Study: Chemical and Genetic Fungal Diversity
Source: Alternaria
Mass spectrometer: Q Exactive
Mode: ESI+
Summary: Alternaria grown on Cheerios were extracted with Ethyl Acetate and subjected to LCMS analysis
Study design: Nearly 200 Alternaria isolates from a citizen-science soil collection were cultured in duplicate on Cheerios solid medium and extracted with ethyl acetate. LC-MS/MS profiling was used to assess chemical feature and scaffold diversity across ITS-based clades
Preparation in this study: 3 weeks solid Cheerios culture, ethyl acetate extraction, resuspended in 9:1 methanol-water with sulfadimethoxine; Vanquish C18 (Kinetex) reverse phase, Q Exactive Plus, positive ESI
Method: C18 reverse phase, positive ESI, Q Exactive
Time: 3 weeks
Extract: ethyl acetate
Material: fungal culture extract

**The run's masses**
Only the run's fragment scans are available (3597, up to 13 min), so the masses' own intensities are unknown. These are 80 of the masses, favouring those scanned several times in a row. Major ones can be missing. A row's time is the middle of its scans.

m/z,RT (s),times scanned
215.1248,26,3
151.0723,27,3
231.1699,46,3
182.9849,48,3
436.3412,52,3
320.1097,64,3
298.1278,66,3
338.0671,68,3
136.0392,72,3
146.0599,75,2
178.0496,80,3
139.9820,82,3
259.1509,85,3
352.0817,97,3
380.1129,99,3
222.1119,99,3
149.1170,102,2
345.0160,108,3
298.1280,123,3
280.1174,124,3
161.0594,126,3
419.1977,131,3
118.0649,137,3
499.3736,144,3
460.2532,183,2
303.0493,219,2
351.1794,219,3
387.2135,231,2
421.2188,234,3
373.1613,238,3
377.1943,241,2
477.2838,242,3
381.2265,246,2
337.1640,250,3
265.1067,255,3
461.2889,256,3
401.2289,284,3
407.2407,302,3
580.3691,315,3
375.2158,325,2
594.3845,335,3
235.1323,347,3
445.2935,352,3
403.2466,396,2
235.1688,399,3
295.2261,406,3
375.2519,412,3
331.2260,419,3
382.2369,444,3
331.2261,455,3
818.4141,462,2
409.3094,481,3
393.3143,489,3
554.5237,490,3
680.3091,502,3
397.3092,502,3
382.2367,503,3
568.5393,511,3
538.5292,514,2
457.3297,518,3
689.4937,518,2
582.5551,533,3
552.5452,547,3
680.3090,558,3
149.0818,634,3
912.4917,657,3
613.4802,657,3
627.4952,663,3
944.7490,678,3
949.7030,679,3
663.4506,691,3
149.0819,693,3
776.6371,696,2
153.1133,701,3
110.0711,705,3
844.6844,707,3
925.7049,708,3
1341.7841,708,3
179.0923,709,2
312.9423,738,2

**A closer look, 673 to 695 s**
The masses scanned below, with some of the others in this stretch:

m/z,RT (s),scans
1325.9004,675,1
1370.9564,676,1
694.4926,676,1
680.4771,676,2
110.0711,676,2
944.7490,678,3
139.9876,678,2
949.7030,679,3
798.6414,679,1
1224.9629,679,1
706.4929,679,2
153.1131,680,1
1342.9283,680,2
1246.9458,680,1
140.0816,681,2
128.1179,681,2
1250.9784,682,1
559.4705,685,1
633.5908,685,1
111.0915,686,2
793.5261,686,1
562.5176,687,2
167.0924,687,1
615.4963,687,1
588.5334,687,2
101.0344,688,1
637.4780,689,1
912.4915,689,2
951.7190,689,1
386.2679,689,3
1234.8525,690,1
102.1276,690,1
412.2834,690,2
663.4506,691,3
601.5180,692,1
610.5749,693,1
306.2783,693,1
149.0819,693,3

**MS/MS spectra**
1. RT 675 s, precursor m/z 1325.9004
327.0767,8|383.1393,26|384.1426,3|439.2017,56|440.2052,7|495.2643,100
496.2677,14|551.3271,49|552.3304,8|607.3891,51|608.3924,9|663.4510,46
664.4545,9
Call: [2M+H]+ of C42H63O4P, probably Tris(2,4-di-tert-butylphenyl)phosphate, CC(C)(C)c1ccc(OP(=O)(Oc2ccc(C(C)(C)C)cc2C(C)(C)C)Oc2ccc(C(C)(C)C)cc2C(C)(C)C)c(C(C)(C)C)c1. Likely class: Organic phosphoric acids and derivatives. This ion alone may not settle the call.

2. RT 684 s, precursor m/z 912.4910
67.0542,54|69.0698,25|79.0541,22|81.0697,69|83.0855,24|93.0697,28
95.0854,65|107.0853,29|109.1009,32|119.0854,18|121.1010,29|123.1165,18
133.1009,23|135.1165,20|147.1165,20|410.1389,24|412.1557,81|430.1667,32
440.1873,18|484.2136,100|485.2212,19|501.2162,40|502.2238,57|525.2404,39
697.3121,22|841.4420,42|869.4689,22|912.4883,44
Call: By mass alone: 109.1009 C8H13+, 107.0853 C8H11+, 95.0854 C7H11+, 81.0697 C6H9+, 67.0542 C5H7+.

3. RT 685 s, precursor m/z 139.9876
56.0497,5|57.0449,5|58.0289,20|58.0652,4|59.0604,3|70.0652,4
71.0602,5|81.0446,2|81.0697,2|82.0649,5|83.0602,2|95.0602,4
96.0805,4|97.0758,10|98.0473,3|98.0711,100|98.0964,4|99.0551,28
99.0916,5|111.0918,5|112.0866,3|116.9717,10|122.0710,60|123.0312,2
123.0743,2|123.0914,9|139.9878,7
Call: Not annotated.

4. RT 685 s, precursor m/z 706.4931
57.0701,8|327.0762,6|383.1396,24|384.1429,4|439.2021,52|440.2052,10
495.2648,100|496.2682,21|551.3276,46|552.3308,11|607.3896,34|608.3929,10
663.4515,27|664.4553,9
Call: By mass alone: 57.0701 C4H9+. Tentative formulas, best first: C46H64N3O3+, score 0.25.

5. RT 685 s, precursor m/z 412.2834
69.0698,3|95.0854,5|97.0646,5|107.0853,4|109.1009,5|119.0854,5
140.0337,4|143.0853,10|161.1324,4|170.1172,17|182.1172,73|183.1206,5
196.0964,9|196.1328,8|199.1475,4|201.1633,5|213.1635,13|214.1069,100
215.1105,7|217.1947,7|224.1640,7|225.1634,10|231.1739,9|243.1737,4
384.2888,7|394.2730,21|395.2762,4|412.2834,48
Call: Losses from the precursor: H2O to 394.2730. Peaks explained: 394.2730 C26H36NO2+, 182.1172 C10H16NO2+. The ion is C26H38NO3+. Likely class: Prenol lipids.

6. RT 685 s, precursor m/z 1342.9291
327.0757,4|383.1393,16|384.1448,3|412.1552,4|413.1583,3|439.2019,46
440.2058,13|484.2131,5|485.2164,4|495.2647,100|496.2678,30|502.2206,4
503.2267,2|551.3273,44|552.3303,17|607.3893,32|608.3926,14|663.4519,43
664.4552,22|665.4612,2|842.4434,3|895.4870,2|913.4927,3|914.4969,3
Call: Appears at about the same time as scan 1, and the two masses fit one molecule, C42H63O4P, as [2M+H]+ there and [2M+NH4]+ here. The ion is then C84H130NO8P2+.

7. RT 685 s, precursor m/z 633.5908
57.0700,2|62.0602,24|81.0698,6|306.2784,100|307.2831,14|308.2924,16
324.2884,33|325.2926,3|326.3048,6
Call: Tentative formulas, best first: C40H77N2O3+, score 0.73. If right, neutral C40H76N2O3, [M+H]+. If C40H77N2O3+: assigned product ions: 324.2884 C20H38NO2+, 306.2784 C20H36NO+.

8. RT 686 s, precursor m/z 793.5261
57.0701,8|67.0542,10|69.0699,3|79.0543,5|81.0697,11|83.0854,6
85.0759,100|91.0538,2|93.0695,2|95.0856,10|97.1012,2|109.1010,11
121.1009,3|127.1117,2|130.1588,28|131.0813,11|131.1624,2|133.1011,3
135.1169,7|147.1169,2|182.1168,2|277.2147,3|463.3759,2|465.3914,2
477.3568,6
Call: By mass alone: 131.0813 C5H11N2O2+, 130.1588 C8H20N+, 109.1010 C8H13+, 85.0759 C4H9N2+, 81.0697 C6H9+.

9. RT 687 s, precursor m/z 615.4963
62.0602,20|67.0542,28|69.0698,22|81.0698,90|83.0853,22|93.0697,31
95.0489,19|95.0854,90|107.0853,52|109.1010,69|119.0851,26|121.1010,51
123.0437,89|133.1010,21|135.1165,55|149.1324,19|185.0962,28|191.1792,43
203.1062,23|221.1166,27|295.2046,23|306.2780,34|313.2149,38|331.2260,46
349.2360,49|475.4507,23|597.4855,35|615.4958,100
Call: Losses from the precursor: H2O to 597.4855. Ion C39H67O5+, likely [M+H]+ of C39H66O5; structure open. Likely class: Glycerolipids. A better scan would help confirm this.

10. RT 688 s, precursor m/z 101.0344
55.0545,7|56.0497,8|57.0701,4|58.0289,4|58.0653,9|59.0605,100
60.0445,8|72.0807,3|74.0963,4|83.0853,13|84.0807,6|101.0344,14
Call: Ion C3H5N2O2+, likely [M+H]+ of C3H4N2O2; structure open. Some main peaks are unassigned, so the spectrum may be mixed.

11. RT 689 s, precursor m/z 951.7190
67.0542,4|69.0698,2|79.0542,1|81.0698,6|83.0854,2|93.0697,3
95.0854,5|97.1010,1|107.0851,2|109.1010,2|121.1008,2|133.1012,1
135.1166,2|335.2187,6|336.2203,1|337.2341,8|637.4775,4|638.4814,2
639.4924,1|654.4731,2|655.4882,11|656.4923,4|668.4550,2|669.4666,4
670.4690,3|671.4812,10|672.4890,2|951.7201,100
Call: By mass alone: 109.1010 C8H13+, 95.0854 C7H11+, 93.0697 C7H9+, 81.0698 C6H9+, 67.0542 C5H7+.

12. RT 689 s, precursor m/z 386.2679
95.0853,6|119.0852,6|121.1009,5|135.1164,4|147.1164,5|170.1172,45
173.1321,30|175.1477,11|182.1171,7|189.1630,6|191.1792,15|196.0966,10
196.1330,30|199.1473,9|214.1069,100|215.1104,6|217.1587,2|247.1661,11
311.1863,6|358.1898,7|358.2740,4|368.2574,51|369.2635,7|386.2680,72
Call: Losses from the precursor: H2O to 368.2574. Ion C24H36NO3+, likely [M+H]+ of C24H35NO3; structure open.

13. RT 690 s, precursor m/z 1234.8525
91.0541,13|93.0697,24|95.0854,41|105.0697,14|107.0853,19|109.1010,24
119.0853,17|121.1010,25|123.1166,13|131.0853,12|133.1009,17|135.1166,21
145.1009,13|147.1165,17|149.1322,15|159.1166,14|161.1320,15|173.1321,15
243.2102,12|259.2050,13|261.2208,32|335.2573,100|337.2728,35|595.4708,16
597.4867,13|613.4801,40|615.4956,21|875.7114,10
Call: Tentative composition C64H125NNaO17S+. This ion alone may not settle the call.

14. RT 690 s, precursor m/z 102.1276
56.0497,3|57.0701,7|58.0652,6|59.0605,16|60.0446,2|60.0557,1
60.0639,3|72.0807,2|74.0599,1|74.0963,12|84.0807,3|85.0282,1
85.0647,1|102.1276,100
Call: Losses from the precursor: C2H4 to 74.0963, C2H7N to 57.0701. The ion is C6H16N+. Likely class: Organonitrogen compounds.

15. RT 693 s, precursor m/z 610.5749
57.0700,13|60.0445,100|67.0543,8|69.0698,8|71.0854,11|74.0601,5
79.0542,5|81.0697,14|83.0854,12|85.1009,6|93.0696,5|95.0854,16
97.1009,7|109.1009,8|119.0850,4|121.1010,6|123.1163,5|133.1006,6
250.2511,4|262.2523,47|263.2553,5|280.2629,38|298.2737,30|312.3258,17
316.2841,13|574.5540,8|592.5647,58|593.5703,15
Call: Losses from the precursor: H2O to 592.5647. Assigned ions: 592.5647 C38H74NO3+, 262.2523 C18H32N+, 60.0445 C2H6NO+. A weak lead: Cer 38:1;O3, C38H75NO4, [M+H]+.

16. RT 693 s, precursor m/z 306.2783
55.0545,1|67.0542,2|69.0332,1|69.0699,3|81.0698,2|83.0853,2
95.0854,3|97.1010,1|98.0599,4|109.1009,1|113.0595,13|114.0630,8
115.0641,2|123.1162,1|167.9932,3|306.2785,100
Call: The ion is C20H36NO+. This ion alone may not settle the call.

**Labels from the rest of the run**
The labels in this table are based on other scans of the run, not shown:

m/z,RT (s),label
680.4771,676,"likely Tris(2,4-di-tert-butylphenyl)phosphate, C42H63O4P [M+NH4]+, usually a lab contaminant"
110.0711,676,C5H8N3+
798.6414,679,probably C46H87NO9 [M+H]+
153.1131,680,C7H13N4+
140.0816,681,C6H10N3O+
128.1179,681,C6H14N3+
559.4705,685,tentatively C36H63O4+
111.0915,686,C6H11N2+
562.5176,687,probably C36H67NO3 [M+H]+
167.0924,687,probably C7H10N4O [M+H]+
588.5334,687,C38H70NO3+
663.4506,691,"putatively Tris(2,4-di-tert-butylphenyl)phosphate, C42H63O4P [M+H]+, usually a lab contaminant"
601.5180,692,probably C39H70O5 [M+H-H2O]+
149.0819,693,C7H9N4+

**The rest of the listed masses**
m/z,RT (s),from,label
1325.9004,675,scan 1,"likely Tris(2,4-di-tert-butylphenyl)phosphate, C42H63O4P [2M+H]+, usually a lab contaminant"
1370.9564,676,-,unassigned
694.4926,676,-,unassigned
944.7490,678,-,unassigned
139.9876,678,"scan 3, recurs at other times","unassigned (perhaps background, or a peak's tail)"
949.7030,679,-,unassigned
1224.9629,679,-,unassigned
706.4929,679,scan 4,unassigned
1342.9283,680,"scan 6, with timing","probably [2M+NH4]+ of the molecule that gives 1325.9004 (likely Tris(2,4-di-tert-butylphenyl)phosphate), usually a lab contaminant"
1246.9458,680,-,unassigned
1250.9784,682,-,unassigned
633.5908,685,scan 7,unassigned
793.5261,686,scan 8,unassigned
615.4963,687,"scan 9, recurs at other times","probably C39H66O5 [M+H]+ (perhaps background, or a peak's tail)"
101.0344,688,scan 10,probably C3H4N2O2 [M+H]+ (the spectrum may be mixed)
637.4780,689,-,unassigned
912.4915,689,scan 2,unassigned
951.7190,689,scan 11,unassigned
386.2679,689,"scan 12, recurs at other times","probably C24H35NO3 [M+H]+ (perhaps background, or a peak's tail)"
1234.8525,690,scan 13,tentatively C64H125NNaO17S+
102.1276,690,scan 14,C6H16N+
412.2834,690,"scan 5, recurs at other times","C26H38NO3+ (perhaps background, or a peak's tail)"
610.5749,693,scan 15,"tentatively Cer 38:1;O3, C38H75NO4 [M+H]+"
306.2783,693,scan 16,probably C20H36NO+

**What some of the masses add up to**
- At 675 s, 2 masses probably come from one molecule, likely Tris(2,4-di-tert-butylphenyl)phosphate (C42H63O4P), usually a lab contaminant: 1325.9004 [2M+H]+ and 1342.9283 [2M+NH4]+.